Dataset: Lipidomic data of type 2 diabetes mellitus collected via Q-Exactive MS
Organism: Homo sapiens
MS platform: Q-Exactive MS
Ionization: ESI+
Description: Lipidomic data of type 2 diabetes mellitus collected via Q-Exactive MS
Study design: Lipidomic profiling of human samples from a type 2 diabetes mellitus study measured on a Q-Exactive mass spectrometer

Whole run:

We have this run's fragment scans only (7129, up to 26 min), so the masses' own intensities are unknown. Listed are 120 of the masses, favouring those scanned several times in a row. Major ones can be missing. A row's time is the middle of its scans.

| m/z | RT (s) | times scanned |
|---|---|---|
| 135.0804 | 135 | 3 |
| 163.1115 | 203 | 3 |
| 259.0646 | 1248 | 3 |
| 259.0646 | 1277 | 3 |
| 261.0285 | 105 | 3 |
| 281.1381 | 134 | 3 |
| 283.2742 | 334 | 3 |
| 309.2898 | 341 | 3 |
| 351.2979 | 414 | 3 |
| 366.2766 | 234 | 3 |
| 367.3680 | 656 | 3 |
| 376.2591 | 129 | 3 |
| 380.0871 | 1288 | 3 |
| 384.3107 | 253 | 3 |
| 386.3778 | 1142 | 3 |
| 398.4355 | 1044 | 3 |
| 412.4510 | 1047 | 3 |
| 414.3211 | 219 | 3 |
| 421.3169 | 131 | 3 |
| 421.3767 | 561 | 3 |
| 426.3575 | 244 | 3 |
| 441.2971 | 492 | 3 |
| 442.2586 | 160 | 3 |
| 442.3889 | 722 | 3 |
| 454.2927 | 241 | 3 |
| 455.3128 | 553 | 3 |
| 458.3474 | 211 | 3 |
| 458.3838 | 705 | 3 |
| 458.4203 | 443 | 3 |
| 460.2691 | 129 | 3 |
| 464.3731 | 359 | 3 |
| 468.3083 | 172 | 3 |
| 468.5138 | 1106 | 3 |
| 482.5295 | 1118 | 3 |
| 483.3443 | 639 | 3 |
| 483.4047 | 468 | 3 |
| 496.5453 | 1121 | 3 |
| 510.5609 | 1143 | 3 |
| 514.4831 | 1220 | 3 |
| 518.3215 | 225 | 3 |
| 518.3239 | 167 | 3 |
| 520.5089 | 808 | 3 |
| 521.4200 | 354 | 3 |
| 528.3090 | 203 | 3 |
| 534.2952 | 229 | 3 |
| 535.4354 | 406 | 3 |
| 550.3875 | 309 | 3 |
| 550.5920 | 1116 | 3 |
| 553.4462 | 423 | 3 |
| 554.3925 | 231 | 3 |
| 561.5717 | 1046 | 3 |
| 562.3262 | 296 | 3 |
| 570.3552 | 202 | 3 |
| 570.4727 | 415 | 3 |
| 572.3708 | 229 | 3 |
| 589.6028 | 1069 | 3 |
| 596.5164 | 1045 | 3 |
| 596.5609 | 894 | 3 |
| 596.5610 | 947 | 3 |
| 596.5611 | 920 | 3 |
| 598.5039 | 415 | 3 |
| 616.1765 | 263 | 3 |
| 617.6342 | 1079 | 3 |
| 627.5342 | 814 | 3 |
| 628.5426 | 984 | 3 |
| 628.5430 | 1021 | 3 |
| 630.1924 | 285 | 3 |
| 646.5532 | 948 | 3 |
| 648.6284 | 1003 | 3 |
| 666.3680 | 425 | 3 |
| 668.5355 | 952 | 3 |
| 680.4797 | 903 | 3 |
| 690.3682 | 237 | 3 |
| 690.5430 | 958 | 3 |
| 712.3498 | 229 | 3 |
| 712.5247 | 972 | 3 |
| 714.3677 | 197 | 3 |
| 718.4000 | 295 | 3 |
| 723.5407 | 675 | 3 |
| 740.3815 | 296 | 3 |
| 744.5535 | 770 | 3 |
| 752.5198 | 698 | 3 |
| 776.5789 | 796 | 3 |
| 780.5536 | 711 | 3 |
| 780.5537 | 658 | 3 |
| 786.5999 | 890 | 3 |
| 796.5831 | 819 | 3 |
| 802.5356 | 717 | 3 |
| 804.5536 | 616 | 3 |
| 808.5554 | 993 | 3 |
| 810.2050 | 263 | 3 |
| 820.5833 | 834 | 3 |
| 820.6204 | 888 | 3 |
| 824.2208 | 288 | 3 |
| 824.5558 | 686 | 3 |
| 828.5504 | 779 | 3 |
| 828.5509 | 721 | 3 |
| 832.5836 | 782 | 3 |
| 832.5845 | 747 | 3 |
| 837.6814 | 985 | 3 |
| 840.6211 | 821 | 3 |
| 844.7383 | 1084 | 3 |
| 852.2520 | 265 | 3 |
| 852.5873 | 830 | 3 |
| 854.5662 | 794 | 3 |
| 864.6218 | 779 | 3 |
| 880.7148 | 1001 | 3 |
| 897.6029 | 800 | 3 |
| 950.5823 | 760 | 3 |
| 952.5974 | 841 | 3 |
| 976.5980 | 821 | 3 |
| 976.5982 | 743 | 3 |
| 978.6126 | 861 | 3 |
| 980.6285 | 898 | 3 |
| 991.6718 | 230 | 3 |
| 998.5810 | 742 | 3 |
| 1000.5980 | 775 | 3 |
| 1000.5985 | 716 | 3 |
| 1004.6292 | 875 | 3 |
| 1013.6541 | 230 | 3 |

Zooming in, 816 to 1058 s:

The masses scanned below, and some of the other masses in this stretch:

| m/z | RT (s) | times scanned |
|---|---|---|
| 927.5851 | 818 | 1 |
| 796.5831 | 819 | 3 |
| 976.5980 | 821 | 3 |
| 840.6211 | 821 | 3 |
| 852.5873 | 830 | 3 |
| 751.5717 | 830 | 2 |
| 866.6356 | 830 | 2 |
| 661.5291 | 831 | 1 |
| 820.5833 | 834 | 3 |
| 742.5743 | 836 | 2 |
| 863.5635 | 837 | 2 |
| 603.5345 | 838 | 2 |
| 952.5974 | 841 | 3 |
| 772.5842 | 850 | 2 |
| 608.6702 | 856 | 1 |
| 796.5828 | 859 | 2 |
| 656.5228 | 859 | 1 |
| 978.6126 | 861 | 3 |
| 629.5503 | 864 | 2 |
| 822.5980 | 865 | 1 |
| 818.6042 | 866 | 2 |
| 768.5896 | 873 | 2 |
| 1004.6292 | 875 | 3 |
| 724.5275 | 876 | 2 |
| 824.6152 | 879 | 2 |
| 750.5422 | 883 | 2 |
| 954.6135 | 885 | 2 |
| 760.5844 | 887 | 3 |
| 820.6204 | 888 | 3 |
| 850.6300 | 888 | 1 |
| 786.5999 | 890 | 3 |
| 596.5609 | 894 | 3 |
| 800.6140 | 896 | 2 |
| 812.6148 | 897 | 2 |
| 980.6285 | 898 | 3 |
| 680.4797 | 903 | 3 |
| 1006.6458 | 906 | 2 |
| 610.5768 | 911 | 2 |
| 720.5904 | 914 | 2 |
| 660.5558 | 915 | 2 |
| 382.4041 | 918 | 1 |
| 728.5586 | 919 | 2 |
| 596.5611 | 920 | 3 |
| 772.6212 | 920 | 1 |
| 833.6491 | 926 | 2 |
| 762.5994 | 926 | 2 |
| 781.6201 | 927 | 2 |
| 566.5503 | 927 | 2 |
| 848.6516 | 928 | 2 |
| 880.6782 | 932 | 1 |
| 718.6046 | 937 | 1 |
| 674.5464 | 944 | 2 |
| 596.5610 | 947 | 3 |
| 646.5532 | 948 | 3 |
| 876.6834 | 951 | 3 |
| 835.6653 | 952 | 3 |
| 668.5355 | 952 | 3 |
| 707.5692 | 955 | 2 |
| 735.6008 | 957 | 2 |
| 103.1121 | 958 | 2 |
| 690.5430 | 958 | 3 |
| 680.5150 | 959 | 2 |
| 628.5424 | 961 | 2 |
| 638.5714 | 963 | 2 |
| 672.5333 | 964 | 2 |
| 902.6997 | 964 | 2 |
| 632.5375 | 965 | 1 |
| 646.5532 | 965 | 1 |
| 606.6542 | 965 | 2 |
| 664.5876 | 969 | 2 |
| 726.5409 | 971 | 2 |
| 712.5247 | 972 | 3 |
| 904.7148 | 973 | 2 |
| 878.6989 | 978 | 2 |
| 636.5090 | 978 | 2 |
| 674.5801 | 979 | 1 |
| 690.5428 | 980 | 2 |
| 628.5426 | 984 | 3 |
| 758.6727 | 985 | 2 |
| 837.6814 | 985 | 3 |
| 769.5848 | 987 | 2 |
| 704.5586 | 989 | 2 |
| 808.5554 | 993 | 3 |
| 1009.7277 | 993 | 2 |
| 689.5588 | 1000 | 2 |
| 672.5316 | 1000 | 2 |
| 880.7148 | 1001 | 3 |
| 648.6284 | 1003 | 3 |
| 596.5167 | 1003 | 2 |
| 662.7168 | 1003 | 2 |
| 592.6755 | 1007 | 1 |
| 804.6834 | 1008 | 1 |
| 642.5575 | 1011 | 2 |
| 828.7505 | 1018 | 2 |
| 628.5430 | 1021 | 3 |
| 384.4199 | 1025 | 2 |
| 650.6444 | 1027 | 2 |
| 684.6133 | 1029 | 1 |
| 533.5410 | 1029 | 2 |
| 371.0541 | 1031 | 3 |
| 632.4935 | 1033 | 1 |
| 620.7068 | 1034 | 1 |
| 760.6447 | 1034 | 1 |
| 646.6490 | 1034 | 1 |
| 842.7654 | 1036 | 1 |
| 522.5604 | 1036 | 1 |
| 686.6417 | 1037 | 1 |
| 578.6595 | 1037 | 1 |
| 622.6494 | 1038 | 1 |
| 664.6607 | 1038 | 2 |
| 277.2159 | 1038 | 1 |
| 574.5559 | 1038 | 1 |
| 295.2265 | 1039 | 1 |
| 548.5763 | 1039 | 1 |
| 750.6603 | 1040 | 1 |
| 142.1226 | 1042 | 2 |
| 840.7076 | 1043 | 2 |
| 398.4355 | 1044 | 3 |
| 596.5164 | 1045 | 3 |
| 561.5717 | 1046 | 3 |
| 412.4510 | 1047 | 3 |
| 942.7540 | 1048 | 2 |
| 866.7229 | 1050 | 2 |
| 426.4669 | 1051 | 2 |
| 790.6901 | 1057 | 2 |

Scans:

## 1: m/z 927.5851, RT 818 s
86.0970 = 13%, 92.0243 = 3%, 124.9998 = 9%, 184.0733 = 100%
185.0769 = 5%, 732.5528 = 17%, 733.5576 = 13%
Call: Tentatively the lipid PC 44:12;O2 (C52H80NO10P, [M+NH4]+).
Peak assignments: 86.0970: C5H12N+ | 124.9998: C2H6O4P+ | 184.0733: C5H15NO4P+

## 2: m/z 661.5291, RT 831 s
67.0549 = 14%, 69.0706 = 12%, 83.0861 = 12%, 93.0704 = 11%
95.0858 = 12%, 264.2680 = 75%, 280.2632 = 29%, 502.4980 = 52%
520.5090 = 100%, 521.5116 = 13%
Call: Composition C36H74N2O6P+; not identified further. Likely class: Organic phosphoric acids and derivatives.
Peak assignments: 67.0549: C5H7+ | 69.0706: C5H9+ | 83.0861: C6H11+ | 93.0704: C7H9+ | 95.0858: C7H11+ | 502.4980: C34H64NO+ | 520.5090: C34H66NO2+

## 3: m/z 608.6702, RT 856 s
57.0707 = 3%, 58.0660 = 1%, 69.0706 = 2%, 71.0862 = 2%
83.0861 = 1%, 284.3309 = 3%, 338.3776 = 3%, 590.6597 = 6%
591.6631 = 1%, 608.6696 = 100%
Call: Composition C41H86NO+; not identified further.
Peak assignments: 57.0707: C4H9+ | 58.0660: C3H8N+ | 69.0706: C5H9+ | 71.0862: C5H11+ | 83.0861: C6H11+ | 590.6597: C41H84N+ (H2O lost) | 608.6696: precursor

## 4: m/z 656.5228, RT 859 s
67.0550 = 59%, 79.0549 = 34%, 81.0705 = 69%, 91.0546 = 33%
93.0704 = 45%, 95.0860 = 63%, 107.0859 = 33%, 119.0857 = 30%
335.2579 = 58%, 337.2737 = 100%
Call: Level 3: DG 38:7 | C41H66O5 | [M+NH4]+.
Peak assignments: 67.0550: C5H7+ | 79.0549: C6H7+ | 81.0705: C6H9+ | 91.0546: C7H7+ | 93.0704: C7H9+ | 95.0860: C7H11+ | 107.0859: C8H11+ | 119.0857: C9H11+ | 335.2579: C21H35O3+ | 337.2737: C21H37O3+

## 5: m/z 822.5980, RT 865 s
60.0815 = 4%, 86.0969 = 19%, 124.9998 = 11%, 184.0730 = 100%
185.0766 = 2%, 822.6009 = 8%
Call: Composition C45H86NNaO8P+; not identified further. Another ion of the same compound would help confirm this.
Peak assignments: 60.0815: C3H10N+ | 86.0969: C5H12N+ | 822.6009: precursor

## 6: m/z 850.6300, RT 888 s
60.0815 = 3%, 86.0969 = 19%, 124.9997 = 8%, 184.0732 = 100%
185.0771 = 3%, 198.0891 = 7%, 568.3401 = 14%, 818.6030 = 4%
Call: Composition C49H89NO8P+; not identified further.
Peak assignments: 86.0969: C5H12N+ | 124.9997: C2H6O4P+ | 184.0732: C5H15NO4P+ | 198.0891: C6H17NO4P+ | 568.3401: C30H51NO7P+

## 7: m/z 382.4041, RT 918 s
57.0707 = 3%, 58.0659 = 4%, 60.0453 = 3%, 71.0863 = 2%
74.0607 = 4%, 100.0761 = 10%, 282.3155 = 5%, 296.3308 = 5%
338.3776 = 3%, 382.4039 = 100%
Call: Composition C25H52NO+; not identified further.
Peak assignments: 57.0707: C4H9+ | 58.0659: C3H8N+ | 60.0453: C2H6NO+ | 71.0863: C5H11+ | 74.0607: C3H8NO+ | 100.0761: C5H10NO+ | 282.3155: C19H40N+ | 382.4039: precursor

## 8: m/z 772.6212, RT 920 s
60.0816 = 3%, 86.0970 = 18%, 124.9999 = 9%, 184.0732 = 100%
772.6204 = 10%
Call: ether phosphatidylcholine; PC O-36:2; C44H86NO7P; [M+H]+.
Peak assignments: 86.0970: C5H12N+ | 124.9999: C2H6O4P+ | 184.0732: C5H15NO4P+ | 772.6204: precursor

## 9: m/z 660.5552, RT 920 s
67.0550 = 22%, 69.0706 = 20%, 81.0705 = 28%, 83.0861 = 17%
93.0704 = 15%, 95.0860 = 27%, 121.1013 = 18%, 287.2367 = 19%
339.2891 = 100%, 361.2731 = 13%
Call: [M+NH4]+ of DG 18:1_20:4, C41H70O5 (rule-based lipid annotation).
Peak assignments: 67.0550: C5H7+ | 69.0706: C5H9+ | 81.0705: C6H9+ | 83.0861: C6H11+ | 93.0704: C7H9+ | 95.0860: C7H11+ | 121.1013: C9H13+

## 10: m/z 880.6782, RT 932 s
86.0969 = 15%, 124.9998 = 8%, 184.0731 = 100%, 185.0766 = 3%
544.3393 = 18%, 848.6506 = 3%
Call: Composition C51H95NO8P+; not identified further. Likely class: Glycerophospholipids.
Peak assignments: 86.0969: C5H12N+ | 124.9998: C2H6O4P+ | 184.0731: C5H15NO4P+

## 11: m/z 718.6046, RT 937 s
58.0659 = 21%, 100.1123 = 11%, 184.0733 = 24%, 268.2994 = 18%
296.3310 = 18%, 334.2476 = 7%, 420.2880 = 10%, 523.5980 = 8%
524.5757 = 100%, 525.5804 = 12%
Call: Small ions: 100.1123 C6H14N+. Formula: undetermined. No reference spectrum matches.

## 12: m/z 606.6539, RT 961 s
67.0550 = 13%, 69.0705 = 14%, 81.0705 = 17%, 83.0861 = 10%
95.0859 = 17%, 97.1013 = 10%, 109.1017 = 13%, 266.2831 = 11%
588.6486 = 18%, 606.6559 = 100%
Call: Ion formula probably C41H84NO+.
Peak assignments: 67.0550: C5H7+ | 69.0705: C5H9+ | 81.0705: C6H9+ | 83.0861: C6H11+ | 95.0859: C7H11+ | 97.1013: C7H13+ | 109.1017: C8H13+ | 606.6559: precursor

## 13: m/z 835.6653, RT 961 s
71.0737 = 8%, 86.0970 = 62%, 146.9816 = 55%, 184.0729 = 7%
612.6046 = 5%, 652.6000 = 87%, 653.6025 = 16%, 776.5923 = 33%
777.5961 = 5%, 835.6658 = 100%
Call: Composition C47H93N2NaO6P+; not identified further.

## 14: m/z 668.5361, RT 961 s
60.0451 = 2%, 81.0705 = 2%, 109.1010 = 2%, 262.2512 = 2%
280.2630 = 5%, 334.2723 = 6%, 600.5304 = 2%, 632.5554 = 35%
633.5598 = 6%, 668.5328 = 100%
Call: Small ions: 109.1010 C8H13+, 60.0451 C2H6NO+. Formula: undetermined. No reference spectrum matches.

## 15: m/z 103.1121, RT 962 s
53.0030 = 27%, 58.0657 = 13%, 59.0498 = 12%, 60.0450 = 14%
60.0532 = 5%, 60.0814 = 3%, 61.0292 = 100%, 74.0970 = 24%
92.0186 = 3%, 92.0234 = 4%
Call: Small ions: 74.0970 C4H12N+, 58.0657 C3H8N+. Formula: undetermined. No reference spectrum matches.

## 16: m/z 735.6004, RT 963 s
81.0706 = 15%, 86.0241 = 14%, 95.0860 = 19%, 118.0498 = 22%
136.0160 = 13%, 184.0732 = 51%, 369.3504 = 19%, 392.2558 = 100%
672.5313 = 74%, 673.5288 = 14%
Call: Small ions: 118.0498 C4H8NO3+, 95.0860 C7H11+, 86.0241 C3H4NO2+, 81.0706 C6H9+. Formula: undetermined. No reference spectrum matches.

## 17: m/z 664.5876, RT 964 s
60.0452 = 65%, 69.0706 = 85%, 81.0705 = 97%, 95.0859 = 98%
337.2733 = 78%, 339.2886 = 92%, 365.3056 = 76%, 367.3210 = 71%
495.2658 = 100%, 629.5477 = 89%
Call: Composition C41H78NO5+; not identified further. Likely class: Glycerolipids.
Peak assignments: 69.0706: C5H9+ | 81.0705: C6H9+ | 95.0859: C7H11+ | 365.3056: C23H41O3+ | 367.3210: C23H43O3+

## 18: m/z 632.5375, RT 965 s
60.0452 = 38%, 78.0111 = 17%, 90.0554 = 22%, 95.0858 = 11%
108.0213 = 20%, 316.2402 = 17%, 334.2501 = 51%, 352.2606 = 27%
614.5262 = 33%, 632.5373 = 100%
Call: Small ions: 95.0858 C7H11+, 90.0554 C3H8NO2+. Formula: undetermined. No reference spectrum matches.

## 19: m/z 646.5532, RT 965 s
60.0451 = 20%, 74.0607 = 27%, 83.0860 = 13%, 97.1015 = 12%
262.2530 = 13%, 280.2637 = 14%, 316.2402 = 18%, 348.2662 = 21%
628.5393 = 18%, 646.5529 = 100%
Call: Small ions: 97.1015 C7H13+, 83.0860 C6H11+, 74.0607 C3H8NO+. Formula: undetermined. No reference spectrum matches.

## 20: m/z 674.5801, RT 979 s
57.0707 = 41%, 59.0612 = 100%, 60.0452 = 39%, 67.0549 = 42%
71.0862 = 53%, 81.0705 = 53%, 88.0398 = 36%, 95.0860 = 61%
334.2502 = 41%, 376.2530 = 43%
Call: Small ions: 95.0860 C7H11+, 88.0398 C3H6NO2+, 81.0705 C6H9+, 71.0862 C5H11+, 67.0549 C5H7+. Formula: undetermined. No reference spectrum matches.

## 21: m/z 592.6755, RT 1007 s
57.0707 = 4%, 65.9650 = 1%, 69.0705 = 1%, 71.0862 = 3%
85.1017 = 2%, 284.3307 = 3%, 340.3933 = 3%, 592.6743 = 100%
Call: Composition C41H86N+; not identified further.
Peak assignments: 57.0707: C4H9+ | 69.0705: C5H9+ | 71.0862: C5H11+ | 85.1017: C6H13+ | 592.6743: precursor

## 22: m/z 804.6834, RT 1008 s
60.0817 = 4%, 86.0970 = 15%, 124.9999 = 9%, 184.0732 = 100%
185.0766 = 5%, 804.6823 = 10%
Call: Lipid: PC O-38:0 (C46H94NO7P, [M+H]+).
Peak assignments: 86.0970: C5H12N+ | 124.9999: C2H6O4P+ | 184.0732: C5H15NO4P+ | 804.6823: precursor

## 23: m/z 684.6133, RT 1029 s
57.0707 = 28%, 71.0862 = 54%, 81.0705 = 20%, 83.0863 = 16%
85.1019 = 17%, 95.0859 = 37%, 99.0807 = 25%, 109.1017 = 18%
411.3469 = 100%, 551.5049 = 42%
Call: Level 3: TG 38:0 | C41H78O6 | [M+NH4]+.
Peak assignments: 57.0707: C4H9+ | 71.0862: C5H11+ | 81.0705: C6H9+ | 83.0863: C6H11+ | 85.1019: C6H13+ | 95.0859: C7H11+ | 99.0807: C6H11O+ | 109.1017: C8H13+ | 411.3469: C25H47O4+ | 551.5049: C35H67O4+

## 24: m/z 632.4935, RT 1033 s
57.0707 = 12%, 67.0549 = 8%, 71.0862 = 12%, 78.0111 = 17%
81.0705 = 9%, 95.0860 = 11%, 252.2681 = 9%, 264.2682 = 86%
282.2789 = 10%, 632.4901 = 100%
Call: Small ions: 95.0860 C7H11+, 81.0705 C6H9+, 71.0862 C5H11+, 67.0549 C5H7+. Formula: undetermined. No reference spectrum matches.

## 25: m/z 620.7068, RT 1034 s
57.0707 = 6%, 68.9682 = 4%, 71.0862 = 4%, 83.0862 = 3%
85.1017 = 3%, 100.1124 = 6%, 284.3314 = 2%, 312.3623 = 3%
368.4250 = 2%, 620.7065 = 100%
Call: Small ions: 100.1124 C6H14N+, 85.1017 C6H13+, 83.0862 C6H11+, 71.0862 C5H11+. Formula: undetermined. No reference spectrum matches.

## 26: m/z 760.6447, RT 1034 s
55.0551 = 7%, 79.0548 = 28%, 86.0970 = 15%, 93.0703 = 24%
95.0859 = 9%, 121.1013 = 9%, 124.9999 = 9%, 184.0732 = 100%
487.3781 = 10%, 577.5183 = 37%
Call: Small ions: 121.1013 C9H13+, 95.0859 C7H11+, 93.0703 C7H9+, 86.0970 C5H12N+, 79.0548 C6H7+. Formula: undetermined. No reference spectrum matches.

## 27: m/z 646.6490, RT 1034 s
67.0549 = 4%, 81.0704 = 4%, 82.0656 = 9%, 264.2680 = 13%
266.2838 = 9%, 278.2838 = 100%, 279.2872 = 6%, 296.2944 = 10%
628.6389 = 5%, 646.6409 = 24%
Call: Composition C43H84NO2+; not identified further.

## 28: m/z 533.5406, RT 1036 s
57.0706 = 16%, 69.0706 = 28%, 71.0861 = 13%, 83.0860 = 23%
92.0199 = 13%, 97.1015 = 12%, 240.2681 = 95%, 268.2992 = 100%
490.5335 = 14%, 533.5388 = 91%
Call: Small ions: 97.1015 C7H13+, 83.0860 C6H11+, 71.0861 C5H11+, 69.0706 C5H9+. Formula: undetermined. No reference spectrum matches.

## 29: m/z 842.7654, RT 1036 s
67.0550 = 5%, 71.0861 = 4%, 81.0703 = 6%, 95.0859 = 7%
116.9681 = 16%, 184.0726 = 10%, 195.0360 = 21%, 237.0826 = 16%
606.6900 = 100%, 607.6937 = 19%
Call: Small ions: 95.0859 C7H11+, 81.0703 C6H9+. Formula: undetermined. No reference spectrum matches.

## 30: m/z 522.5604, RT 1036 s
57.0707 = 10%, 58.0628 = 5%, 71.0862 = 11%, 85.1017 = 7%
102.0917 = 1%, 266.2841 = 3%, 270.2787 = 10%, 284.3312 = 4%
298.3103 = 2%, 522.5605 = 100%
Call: Ion C35H72NO+, likely [M+H]+ of C35H71NO; structure open. Likely class: Fatty Acyls.
Peak assignments: 57.0707: C4H9+ | 71.0862: C5H11+ | 85.1017: C6H13+ | 102.0917: C5H12NO+ | 266.2841: C18H36N+ | 284.3312: C19H42N+ | 298.3103: C19H40NO+ | 522.5605: precursor
Candidates for C35H71NO [M+H]+, with the chance of each: N-octadecylheptadecanamide, CCCCCCCCCCCCCCCCCCNC(=O)CCCCCCCCCCCCCCCC, p=0.08 | CCCCCCCCCCCCCCCCCCN(C)C(=O)CCCCCCCCCCCCCCC (in silico), p=0.04 | other, p=0.88

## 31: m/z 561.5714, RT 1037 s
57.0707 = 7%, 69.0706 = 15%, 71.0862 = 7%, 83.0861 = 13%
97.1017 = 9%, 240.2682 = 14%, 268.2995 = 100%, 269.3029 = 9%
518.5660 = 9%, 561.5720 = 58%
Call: Ion formula probably C37H73N2O+.

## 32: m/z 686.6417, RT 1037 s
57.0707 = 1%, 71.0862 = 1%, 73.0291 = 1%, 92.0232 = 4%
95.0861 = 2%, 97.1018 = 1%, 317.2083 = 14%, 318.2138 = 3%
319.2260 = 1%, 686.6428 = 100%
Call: Composition C43H85NNaO3+; not identified further. Another ion of the same compound would help confirm this.

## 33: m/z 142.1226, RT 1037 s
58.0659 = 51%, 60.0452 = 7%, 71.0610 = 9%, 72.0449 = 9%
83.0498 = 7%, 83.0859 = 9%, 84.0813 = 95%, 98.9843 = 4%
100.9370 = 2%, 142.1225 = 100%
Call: Ion C8H16NO+, likely [M+H]+ of C8H15NO; structure open.
Peak assignments: 58.0659: C3H8N+ (C5H8O lost) | 60.0452: C2H6NO+ (C6H10 lost) | 72.0449: C3H6NO+ (C5H10 lost) | 83.0498: C5H7O+ (C3H9N lost) | 83.0859: C6H11+ (C2H5NO lost) | 84.0813: C5H10N+ (C3H6O lost) | 142.1225: precursor

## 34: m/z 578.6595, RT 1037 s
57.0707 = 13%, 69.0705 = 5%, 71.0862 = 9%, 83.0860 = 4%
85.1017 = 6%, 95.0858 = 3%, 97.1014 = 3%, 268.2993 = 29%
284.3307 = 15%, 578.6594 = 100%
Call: Ion formula probably C40H84N+.

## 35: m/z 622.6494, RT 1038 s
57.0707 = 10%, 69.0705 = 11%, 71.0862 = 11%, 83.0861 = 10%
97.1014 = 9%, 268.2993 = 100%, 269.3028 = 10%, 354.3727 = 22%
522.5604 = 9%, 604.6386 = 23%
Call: Ion formula probably C41H84NO2+.

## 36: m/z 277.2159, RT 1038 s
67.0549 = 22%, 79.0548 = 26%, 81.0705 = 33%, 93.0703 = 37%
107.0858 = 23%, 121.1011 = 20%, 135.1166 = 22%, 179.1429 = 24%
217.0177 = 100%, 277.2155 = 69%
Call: Composition C18H29O2+; not identified further.
Peak assignments: 67.0549: C5H7+ | 79.0548: C6H7+ | 81.0705: C6H9+ | 93.0703: C7H9+ | 107.0858: C8H11+ | 121.1011: C9H13+ | 135.1166: C10H15+ | 179.1429: C12H19O+ (C6H10O lost) | 277.2155: precursor

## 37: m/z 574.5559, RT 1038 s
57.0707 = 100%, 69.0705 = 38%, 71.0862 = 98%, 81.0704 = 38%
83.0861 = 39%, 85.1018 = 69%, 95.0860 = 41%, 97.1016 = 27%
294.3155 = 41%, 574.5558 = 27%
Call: Ion formula probably C38H72NO2+. This spectrum alone may not be enough to confirm it.
Peak assignments: 57.0707: C4H9+ | 69.0705: C5H9+ | 71.0862: C5H11+ | 81.0704: C6H9+ | 83.0861: C6H11+ | 85.1018: C6H13+ | 95.0860: C7H11+ | 97.1016: C7H13+ | 294.3155: C20H40N+ | 574.5558: precursor

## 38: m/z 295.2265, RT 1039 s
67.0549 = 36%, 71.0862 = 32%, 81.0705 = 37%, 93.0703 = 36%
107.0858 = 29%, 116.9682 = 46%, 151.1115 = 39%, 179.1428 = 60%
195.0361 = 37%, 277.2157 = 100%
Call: Ion C18H31O3+, likely [M+H]+ of C18H30O3; structure open.
Peak assignments: 67.0549: C5H7+ | 71.0862: C5H11+ | 81.0705: C6H9+ | 93.0703: C7H9+ | 107.0858: C8H11+ | 151.1115: C10H15O+ | 179.1428: C12H19O+

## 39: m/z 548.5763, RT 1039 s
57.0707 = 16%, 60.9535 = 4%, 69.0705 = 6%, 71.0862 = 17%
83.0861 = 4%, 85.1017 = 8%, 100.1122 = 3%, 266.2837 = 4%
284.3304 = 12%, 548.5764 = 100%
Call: Ion C37H74NO+, likely [M+H]+ of C37H73NO; structure open. Likely class: Fatty Acyls.
Peak assignments: 57.0707: C4H9+ | 69.0705: C5H9+ | 71.0862: C5H11+ | 83.0861: C6H11+ | 85.1017: C6H13+ | 100.1122: C6H14N+ | 548.5764: precursor
Candidates for C37H73NO [M+H]+, with the chance of each: CCCCCCCCC=CCCCCCCCC(=O)N(C)CCCCCCCCCCCCCCCCCC (in silico), p=0.07 | CCCCCCCCC=CCCCCCCCC(=O)NCCCCCCCCCCCCCCCCCCC (in silico), p=0.05 | other, p=0.88

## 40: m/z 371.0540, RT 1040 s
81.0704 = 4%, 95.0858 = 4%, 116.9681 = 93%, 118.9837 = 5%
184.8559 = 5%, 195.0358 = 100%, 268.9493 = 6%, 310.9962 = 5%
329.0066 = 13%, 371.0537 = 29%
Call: Likely metal adduct ion.

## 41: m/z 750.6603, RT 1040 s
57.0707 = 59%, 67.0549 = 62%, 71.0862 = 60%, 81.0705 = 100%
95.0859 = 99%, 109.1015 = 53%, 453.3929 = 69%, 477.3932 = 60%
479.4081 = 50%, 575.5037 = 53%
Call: [M+NH4]+ of TG 43:2, C46H84O6 (rule-based lipid annotation).
Peak assignments: 57.0707: C4H9+ | 67.0549: C5H7+ | 71.0862: C5H11+ | 81.0705: C6H9+ | 95.0859: C7H11+ | 109.1015: C8H13+ | 575.5037: C37H67O4+

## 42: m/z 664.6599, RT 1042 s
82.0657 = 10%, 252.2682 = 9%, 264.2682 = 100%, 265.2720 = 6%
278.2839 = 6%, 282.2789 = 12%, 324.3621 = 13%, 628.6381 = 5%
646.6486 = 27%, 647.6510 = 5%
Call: Level 3: Cer 18:1;O2/25:0 | C43H85NO3 | [M+H]+. Double-bond positions are not determined.
Peak assignments: 82.0657: C5H8N+

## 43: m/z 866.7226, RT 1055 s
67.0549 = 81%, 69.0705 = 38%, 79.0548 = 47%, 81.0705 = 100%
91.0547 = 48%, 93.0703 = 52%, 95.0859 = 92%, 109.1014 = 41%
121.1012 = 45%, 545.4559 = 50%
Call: Ion C55H96NO6+, likely [M+NH4]+ of C55H92O6; structure open.
Peak assignments: 67.0549: C5H7+ | 69.0705: C5H9+ | 79.0548: C6H7+ | 81.0705: C6H9+ | 91.0547: C7H7+ | 93.0703: C7H9+ | 95.0859: C7H11+ | 109.1014: C8H13+ | 121.1012: C9H13+

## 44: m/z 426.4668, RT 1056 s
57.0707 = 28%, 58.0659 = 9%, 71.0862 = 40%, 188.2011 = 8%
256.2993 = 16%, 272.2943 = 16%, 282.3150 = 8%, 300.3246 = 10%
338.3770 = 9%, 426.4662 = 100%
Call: Composition C28H60NO+; not identified further.
Peak assignments: 57.0707: C4H9+ | 58.0659: C3H8N+ | 71.0862: C5H11+ | 188.2011: C11H26NO+ | 426.4662: precursor

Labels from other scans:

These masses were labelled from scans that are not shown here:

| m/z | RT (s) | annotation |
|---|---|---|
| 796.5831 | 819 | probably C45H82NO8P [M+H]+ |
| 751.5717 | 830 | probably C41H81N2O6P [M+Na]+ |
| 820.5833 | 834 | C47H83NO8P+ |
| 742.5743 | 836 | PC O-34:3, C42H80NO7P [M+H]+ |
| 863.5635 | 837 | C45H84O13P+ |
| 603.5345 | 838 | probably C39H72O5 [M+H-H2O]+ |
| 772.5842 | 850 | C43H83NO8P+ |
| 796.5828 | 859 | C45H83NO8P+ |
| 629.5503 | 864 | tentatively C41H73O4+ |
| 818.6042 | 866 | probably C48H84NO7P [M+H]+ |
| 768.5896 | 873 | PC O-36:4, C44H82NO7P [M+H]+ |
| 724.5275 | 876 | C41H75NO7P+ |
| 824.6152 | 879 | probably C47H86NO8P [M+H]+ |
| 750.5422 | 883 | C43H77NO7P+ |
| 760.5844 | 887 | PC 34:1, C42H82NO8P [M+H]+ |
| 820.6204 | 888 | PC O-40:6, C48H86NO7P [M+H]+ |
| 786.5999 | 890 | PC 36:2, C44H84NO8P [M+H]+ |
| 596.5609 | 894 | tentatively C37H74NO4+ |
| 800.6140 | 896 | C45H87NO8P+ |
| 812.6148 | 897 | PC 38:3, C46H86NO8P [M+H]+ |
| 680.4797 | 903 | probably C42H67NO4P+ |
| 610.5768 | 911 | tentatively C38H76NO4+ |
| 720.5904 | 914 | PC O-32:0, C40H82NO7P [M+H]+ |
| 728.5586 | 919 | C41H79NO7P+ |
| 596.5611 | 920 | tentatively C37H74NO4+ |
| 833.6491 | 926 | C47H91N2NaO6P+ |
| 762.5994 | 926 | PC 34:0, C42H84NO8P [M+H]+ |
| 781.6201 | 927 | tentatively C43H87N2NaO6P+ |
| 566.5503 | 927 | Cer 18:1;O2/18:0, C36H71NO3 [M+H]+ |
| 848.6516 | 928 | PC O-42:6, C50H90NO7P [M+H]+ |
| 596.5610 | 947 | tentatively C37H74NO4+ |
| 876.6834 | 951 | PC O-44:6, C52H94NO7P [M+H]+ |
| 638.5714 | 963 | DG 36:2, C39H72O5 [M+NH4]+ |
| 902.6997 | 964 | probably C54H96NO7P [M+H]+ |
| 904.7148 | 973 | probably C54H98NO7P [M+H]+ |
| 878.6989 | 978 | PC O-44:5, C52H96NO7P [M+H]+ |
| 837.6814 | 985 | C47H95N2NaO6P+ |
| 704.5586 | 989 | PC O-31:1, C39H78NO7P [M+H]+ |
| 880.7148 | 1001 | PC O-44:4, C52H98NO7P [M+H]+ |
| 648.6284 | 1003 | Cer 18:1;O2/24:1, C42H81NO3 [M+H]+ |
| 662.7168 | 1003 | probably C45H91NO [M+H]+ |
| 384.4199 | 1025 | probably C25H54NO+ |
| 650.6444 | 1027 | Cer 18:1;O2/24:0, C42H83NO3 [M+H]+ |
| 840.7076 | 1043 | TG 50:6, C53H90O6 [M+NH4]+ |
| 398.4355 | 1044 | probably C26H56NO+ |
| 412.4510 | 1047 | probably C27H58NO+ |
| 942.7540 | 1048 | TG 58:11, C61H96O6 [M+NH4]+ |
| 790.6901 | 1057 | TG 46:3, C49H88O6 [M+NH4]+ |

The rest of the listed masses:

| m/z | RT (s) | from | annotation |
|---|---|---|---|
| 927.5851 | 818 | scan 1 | tentatively PC 44:12;O2, C52H80NO10P [M+NH4]+ |
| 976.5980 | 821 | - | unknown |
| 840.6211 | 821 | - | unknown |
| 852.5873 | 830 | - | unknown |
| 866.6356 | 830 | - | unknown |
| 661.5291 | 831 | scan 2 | C36H74N2O6P+ |
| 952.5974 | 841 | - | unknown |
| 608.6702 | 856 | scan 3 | C41H86NO+ |
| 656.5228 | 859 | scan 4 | DG 38:7, C41H66O5 [M+NH4]+ |
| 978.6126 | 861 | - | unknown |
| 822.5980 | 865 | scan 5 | probably C45H86NNaO8P+ |
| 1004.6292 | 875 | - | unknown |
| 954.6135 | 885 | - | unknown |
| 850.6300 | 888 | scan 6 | C49H89NO8P+ |
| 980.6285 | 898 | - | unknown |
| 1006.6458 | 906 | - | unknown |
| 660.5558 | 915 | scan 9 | DG 18:1_20:4, C41H70O5 [M+NH4]+ |
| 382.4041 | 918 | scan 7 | C25H52NO+ |
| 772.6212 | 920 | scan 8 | PC O-36:2, C44H86NO7P [M+H]+ |
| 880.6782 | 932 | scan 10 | C51H95NO8P+ |
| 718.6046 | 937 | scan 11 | unknown |
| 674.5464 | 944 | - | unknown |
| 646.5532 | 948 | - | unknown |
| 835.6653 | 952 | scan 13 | probably C47H93N2NaO6P+ |
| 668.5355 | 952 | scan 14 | unknown |
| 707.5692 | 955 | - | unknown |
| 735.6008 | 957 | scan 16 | unknown |
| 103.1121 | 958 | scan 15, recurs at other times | unknown (perhaps background, or a peak's tail) |
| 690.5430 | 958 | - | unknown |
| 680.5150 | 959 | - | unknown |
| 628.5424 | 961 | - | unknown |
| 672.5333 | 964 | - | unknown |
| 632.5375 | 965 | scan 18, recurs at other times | unknown (perhaps background, or a peak's tail) |
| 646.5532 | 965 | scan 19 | unknown |
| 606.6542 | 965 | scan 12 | tentatively C41H84NO+ |
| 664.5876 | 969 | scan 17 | C41H78NO5+ |
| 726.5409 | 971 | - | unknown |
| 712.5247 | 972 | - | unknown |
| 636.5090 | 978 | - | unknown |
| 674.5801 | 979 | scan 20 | unknown |
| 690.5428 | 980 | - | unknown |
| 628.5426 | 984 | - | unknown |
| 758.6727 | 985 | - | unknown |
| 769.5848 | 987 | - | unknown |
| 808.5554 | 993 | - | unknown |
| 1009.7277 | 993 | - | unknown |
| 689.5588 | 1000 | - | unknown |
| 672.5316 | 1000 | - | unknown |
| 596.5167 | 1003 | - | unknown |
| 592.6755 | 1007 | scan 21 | C41H86N+ |
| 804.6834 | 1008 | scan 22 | PC O-38:0, C46H94NO7P [M+H]+ |
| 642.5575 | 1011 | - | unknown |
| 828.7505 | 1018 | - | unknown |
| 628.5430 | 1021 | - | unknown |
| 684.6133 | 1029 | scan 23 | TG 38:0, C41H78O6 [M+NH4]+ |
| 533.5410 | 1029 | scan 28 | unknown |
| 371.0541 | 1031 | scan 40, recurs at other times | probably a metal adduct ion (perhaps background, or a peak's tail) |
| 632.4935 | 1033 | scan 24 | unknown |
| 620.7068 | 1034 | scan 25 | unknown |
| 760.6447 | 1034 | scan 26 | unknown |
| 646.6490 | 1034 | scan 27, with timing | probably [M+H-H2O]+ of the molecule that gives 664.6607 (Cer 18:1;O2/25:0) |
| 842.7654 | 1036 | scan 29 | unknown |
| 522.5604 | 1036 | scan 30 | probably C35H71NO [M+H]+ |
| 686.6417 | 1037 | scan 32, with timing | probably [M+Na]+ of the molecule that gives 664.6607 (Cer 18:1;O2/25:0) |
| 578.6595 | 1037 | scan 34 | tentatively C40H84N+ |
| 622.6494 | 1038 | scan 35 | tentatively C41H84NO2+ |
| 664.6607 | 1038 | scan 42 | Cer 18:1;O2/25:0, C43H85NO3 [M+H]+ |
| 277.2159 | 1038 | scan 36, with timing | probably [M+H-H2O]+ of the molecule that gives 295.2265 (C18H30O3) |
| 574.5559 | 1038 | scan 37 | tentatively C38H72NO2+ |
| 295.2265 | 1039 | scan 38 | probably C18H30O3 [M+H]+ |
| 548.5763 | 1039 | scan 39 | probably C37H73NO [M+H]+ |
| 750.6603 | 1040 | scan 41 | TG 43:2, C46H84O6 [M+NH4]+ |
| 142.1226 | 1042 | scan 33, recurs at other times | probably C8H15NO [M+H]+ (perhaps background, or a peak's tail) |
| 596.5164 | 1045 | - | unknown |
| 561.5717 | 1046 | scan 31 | tentatively C37H73N2O+ |
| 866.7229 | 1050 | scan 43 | probably C55H92O6 [M+NH4]+ |
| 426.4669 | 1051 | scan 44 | C28H60NO+ |

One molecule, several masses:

- At 1038 s, 3 masses probably come from one molecule, Cer 18:1;O2/25:0 (C43H85NO3): 664.6607 [M+H]+, 686.6417 [M+Na]+ and 646.6490 [M+H-H2O]+.
- At 1039 s, 2 masses probably come from one molecule, C18H30O3: 295.2265 [M+H]+ and 277.2159 [M+H-H2O]+.